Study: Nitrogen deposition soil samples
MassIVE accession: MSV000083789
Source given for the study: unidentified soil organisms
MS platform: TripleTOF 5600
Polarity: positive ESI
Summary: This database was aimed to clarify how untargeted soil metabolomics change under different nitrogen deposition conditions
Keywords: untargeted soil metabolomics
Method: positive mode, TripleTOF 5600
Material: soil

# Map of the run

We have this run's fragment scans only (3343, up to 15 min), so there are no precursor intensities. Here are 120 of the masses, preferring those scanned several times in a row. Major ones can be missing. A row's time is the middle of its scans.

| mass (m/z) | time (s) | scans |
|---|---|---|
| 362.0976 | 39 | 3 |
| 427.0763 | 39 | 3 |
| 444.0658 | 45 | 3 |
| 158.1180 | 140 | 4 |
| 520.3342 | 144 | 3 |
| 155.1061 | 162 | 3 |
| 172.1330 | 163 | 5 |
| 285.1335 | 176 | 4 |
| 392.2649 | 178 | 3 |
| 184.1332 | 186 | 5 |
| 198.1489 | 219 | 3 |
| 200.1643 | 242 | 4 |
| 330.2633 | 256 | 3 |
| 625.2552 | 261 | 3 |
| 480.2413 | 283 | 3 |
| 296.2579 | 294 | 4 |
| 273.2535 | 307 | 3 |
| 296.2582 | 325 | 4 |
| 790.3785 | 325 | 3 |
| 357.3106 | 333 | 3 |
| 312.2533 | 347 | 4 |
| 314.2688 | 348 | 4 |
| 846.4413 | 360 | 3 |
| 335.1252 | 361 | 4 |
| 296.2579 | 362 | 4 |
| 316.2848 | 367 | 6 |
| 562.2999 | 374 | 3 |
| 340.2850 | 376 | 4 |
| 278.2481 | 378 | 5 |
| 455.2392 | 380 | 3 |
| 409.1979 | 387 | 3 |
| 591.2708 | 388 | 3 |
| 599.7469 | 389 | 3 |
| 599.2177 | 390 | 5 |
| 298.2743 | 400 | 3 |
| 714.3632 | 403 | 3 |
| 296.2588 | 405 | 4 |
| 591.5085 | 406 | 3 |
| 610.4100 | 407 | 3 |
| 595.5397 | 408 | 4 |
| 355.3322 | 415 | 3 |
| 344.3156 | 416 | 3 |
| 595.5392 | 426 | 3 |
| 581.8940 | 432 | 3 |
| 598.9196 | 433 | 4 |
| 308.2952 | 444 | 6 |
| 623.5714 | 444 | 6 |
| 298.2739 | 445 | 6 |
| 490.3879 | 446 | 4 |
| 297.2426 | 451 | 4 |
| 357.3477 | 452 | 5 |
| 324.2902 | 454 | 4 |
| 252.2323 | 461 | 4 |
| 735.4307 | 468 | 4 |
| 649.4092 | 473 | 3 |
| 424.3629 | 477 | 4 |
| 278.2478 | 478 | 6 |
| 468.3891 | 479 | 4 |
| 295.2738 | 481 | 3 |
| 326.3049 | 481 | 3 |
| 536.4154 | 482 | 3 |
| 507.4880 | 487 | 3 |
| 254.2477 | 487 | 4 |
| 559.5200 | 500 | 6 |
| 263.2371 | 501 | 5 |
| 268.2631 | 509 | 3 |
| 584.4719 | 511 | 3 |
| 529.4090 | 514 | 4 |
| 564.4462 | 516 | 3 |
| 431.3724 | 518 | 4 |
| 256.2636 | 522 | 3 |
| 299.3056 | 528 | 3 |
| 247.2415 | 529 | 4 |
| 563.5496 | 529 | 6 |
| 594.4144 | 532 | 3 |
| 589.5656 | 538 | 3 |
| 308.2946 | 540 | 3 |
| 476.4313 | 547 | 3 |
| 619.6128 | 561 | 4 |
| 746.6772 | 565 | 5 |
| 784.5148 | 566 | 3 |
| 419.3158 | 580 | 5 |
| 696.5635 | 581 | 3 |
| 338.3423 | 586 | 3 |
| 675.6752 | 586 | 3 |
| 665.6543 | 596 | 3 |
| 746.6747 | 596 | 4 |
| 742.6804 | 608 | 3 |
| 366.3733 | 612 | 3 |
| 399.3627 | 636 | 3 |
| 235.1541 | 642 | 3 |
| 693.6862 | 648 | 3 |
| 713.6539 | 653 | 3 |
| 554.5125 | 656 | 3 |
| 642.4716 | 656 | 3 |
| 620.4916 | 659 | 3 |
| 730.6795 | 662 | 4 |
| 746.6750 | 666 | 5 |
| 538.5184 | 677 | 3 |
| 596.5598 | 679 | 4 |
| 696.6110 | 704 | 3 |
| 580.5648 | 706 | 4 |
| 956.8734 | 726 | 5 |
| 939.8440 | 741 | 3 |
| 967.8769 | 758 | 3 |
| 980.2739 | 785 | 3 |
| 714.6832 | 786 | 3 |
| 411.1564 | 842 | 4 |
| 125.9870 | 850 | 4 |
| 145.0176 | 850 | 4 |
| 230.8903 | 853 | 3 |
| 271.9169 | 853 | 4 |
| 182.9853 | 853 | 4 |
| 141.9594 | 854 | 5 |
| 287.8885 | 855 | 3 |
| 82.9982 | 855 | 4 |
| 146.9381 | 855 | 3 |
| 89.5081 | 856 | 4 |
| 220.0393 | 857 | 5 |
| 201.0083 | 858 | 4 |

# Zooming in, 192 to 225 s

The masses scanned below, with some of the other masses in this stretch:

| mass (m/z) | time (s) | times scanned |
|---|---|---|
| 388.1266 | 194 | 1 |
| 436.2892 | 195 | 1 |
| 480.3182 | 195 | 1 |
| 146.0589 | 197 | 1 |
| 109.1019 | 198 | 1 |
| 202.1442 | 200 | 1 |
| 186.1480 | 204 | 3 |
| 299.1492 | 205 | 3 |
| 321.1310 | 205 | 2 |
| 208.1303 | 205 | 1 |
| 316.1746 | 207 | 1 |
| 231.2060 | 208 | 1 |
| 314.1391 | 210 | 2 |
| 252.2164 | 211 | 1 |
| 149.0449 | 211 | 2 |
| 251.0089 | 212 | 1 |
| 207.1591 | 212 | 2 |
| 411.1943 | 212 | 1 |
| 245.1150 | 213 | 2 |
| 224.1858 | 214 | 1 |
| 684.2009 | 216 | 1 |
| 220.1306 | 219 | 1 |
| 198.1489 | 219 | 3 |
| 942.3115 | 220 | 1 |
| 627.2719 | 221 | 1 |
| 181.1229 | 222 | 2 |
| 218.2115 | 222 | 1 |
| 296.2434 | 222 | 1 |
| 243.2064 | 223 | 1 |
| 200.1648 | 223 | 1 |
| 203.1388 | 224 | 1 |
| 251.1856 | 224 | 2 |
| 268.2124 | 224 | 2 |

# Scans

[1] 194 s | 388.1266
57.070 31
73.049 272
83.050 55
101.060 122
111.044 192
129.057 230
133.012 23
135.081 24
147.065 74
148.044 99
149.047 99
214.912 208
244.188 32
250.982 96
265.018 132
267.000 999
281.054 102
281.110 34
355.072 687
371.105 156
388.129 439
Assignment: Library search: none. No confident formula. Low-mass fragments fit 101.060 C5H9O2+, 83.050 C5H7O+.

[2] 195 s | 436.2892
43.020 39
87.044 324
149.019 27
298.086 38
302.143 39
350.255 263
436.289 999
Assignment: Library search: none. Tentative formulas, best first: C21H42NO8+ 0.13. Low-mass fragments fit 87.044 C4H7O2+.

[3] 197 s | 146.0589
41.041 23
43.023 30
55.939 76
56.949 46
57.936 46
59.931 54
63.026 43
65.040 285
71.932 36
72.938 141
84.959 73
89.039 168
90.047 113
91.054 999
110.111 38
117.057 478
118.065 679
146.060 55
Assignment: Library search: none. No confident formula. Mass differences fit CO to 118.065. Low-mass fragments fit 118.065 C8H8N+, 91.054 C7H7+, 89.039 C7H5+. Commonly read as 91.054 (benzyl or tropylium), though other structures fit.

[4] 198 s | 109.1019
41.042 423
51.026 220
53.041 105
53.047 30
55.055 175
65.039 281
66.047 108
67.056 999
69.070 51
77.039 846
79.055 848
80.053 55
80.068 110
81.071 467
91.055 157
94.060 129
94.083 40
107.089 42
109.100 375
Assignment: Tentative composition C8H13+. Possibly formed in the source. Some main peaks are unassigned, so the spectrum may be mixed.

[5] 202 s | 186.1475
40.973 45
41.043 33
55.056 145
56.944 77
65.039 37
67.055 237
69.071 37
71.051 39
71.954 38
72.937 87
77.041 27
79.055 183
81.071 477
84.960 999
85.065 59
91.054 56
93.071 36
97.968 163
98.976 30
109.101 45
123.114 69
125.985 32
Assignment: Tentative composition C10H20NO2+. A better scan would help confirm this. Some main peaks are unassigned, so the spectrum may be mixed.

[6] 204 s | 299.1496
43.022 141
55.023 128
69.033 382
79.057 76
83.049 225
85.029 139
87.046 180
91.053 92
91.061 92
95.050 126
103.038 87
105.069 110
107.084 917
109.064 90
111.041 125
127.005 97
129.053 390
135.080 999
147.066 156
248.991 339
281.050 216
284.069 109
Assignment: Composition C15H23O6+; not identified further. A better scan would help confirm this.

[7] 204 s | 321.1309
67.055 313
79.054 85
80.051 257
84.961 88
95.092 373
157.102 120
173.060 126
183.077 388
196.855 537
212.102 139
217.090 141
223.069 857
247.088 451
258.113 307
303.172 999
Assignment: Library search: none. No confident formula. Low-mass fragments fit 157.102 C12H13+, 67.055 C5H7+.

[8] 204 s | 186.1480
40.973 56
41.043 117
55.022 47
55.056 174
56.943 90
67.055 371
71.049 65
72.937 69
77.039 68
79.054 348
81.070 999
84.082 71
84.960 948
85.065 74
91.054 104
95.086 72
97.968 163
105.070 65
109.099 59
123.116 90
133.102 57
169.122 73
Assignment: Composition C10H20NO2+; not identified further.

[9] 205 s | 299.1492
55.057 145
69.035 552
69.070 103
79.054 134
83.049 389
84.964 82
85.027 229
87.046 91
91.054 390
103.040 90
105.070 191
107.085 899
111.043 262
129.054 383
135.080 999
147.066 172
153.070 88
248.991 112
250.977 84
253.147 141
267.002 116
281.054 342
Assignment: Ion C15H23O6+, likely [M+H]+ of C15H22O6; structure open. Confidence 0.90.
Structure candidates for C15H22O6 [M+H]+, most likely first: Cc1ccc(C2OC(CO)C(O)C(C(O)CO)O2)cc1C: 0.11; other: 0.89

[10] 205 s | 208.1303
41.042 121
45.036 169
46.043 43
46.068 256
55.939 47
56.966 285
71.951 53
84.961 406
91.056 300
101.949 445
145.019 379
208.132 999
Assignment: Composition C10H19NNaO2+; not identified further. Another ion of the same compound would help confirm this. Some main peaks are unassigned, so the spectrum may be mixed.

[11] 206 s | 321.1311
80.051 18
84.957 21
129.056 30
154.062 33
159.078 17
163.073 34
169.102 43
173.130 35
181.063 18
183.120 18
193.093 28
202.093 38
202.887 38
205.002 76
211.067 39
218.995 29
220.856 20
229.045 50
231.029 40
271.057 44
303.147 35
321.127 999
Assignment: Comes out with scan 9, and together they fit one molecule, C15H22O6, as [M+H]+ there and [M+Na]+ here. Without that clue: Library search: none. No confident formula. Mass differences fit C6H10O5 to 159.078. Low-mass fragments fit 169.102 C13H13+, 129.056 C6H9O3+.

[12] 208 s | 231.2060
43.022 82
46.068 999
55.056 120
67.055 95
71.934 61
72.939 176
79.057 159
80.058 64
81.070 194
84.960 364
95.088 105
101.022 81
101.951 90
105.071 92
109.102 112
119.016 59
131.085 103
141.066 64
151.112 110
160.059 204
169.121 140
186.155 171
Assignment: Tentative composition C12H27N2O2+. Some main peaks are unassigned, so the spectrum may be mixed.

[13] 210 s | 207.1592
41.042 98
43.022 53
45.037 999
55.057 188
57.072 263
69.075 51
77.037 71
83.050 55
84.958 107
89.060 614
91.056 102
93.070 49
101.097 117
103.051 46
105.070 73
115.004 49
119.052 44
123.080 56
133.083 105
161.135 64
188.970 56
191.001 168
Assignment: [M+H]+ of C10H22O4; best candidate, uncertain: Triethylene glycol monobutyl ether, CCCCOCCOCCOCCO. Some main peaks are unassigned, so the spectrum may be mixed.

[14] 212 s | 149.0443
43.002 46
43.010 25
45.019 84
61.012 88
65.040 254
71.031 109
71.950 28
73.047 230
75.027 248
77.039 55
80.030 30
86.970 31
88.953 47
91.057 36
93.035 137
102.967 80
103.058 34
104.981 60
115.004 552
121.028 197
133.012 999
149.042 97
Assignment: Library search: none. No confident formula. Low-mass fragments fit 77.039 C6H5+.

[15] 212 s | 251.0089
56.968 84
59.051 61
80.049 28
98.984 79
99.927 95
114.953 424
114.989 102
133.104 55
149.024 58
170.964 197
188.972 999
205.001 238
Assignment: Reads as inorganic or metal-containing ion. Confidence 0.80.

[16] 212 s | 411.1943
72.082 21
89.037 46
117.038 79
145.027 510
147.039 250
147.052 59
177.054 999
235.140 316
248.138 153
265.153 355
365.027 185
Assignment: [M+H]+ of C23H26N2O5, probably COc1cc(C=CC(=O)NCCCCNC(=O)C=Cc2ccc(O)cc2)ccc1O. Confidence 0.72. Likely class: Cinnamic acids and derivatives.
Structure candidates for C23H26N2O5 [M+H]+, most likely first: COc1cc(C=CC(=O)NCCCCNC(=O)C=Cc2ccc(O)cc2)ccc1O: 0.72; Coumaroyl feruloylputrescine, COc1cc(C=CC(=O)N(CCCCN)C(=O)C=Cc2ccc(O)cc2)ccc1O: 0.04; other: 0.24

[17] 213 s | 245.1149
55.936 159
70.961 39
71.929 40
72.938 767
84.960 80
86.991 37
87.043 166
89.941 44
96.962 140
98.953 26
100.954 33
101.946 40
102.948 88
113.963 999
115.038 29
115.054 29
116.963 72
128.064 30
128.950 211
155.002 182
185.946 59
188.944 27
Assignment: Comes out with scan 13, and the two masses fit one molecule, C10H22O4, as [M+H]+ there and [M+K]+ here. So this ion is probably C10H22KO4+.

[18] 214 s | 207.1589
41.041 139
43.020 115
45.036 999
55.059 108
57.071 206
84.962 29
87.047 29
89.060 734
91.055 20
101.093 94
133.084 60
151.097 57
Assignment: [M+H]+ of C10H22O4; best candidate, uncertain: Triethylene glycol monobutyl ether, CCCCOCCOCCOCCO. Some main peaks are unassigned, so the spectrum may be mixed.

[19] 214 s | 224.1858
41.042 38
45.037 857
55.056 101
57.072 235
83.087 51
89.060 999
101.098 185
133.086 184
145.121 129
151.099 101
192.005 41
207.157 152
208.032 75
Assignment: Elutes with scan 13, and together they fit one molecule, C10H22O4, as [M+H]+ there and [M+NH4]+ here. That would make the ion C10H26NO4+.

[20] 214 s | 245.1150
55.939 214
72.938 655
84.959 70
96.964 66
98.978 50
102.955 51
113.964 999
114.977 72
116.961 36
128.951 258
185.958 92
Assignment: Elutes with scan 13, and together they fit one molecule, C10H22O4, as [M+H]+ there and [M+K]+ here. The ion is then C10H22KO4+.

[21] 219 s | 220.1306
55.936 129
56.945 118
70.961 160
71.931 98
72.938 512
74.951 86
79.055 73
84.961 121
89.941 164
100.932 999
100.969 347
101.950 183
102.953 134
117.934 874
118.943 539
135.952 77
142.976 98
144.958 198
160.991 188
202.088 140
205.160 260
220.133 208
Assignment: Composition C11H19NNaO2+; not identified further. Another ion of the same compound would help confirm this. Some main peaks are unassigned, so the spectrum may be mixed.

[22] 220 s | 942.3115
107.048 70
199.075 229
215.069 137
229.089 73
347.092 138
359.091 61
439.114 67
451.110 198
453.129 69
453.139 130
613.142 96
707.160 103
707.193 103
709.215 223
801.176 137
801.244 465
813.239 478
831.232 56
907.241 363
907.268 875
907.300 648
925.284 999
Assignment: Composition C56H48NO13+; not identified further. Confidence 0.91. Likely class: 2-arylbenzofuran flavonoids. A better scan would help confirm this.

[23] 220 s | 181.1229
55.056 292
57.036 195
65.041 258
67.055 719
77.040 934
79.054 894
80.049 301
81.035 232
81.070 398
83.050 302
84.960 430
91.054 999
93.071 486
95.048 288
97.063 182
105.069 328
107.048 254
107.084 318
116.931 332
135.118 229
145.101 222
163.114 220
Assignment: Composition C11H17O2+; not identified further. Confidence 1.00.

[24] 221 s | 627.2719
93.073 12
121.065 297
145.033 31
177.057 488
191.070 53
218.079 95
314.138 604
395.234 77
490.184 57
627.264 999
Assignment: Possibly a dimer of the ion at 314.138. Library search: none. Tentative formulas, best first: C36H39N2O8+ 0.12.

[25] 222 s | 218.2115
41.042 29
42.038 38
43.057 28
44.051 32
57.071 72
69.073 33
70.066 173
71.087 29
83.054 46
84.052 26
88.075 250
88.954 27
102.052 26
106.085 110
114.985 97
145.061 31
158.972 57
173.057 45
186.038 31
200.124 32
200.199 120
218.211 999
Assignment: Ion C12H28NO2+, likely [M+H]+ of C12H27NO2; structure open.

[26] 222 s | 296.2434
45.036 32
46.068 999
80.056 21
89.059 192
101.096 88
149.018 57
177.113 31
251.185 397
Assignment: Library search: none. No confident formula. Mass differences fit C2H7N to 251.185. Low-mass fragments fit 89.059 C4H9O2+. Commonly read as 89.059 (polyethylene glycol unit), though other structures fit.

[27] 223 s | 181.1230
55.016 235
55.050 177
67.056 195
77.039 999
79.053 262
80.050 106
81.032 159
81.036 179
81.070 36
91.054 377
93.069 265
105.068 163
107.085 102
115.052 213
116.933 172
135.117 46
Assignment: Composition C11H17O2+; not identified further. A better scan would help confirm this.

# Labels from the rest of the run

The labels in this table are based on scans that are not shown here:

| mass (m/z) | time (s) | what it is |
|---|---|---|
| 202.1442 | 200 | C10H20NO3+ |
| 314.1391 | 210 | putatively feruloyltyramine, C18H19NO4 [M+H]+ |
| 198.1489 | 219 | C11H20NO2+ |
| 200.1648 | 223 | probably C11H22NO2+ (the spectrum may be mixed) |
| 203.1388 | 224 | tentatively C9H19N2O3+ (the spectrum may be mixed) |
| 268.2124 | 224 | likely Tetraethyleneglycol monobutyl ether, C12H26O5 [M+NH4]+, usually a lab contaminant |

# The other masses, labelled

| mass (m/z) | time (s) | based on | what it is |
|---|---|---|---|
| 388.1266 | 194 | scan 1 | unknown |
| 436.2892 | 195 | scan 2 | unknown |
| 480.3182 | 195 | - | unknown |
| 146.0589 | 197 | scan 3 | unknown |
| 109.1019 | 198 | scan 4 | tentatively C8H13+ (the spectrum may be mixed) |
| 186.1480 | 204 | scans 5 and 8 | tentatively C10H20NO2+ (the spectrum may be mixed) |
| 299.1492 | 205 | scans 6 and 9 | probably C15H22O6 [M+H]+ |
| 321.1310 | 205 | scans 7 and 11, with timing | probably [M+Na]+ of the molecule that gives 299.1492 (C15H22O6) |
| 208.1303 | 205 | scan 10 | probably C10H19NNaO2+ (the spectrum may be mixed) |
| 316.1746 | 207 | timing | probably [M+NH4]+ of the molecule that gives 299.1492 (C15H22O6) |
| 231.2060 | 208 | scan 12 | tentatively C12H27N2O2+ (the spectrum may be mixed) |
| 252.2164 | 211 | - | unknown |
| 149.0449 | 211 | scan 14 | unknown |
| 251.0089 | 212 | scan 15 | probably an inorganic or metal-containing ion |
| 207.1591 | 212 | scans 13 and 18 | tentatively Triethylene glycol monobutyl ether, C10H22O4 [M+H]+ (the spectrum may be mixed), usually a lab contaminant |
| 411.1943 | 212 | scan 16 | likely COc1cc(C=CC(=O)NCCCCNC(=O)C=Cc2ccc(O)cc2)ccc1O, C23H26N2O5 [M+H]+ |
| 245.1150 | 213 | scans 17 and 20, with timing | probably [M+K]+ of the molecule that gives 207.1591 (tentatively Triethylene glycol monobutyl ether), usually a lab contaminant |
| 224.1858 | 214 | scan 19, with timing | probably [M+NH4]+ of the molecule that gives 207.1591 (tentatively Triethylene glycol monobutyl ether), usually a lab contaminant |
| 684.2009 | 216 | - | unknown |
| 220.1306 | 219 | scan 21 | probably C11H19NNaO2+ (the spectrum may be mixed) |
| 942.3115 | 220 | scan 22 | probably C56H48NO13+ |
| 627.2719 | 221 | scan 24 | unknown |
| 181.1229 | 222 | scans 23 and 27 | C11H17O2+ |
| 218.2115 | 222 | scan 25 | probably C12H27NO2 [M+H]+ |
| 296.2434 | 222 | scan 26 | unknown |
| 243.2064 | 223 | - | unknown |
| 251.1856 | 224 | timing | probably [M+H]+ of the molecule that gives 268.2124 (likely Tetraethyleneglycol monobutyl ether), usually a lab contaminant |

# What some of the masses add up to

- At 205 s, 3 masses probably come from one molecule, C15H22O6: 299.1492 [M+H]+, 321.1310 [M+Na]+ and 316.1746 [M+NH4]+.
- At 212 s, 3 masses probably come from one molecule, tentatively Triethylene glycol monobutyl ether (C10H22O4), usually a lab contaminant: 207.1591 [M+H]+, 224.1858 [M+NH4]+ and 245.1150 [M+K]+.
- At 224 s, 2 masses probably come from one molecule, likely Tetraethyleneglycol monobutyl ether (C12H26O5), usually a lab contaminant: 268.2124 [M+NH4]+ and 251.1856 [M+H]+.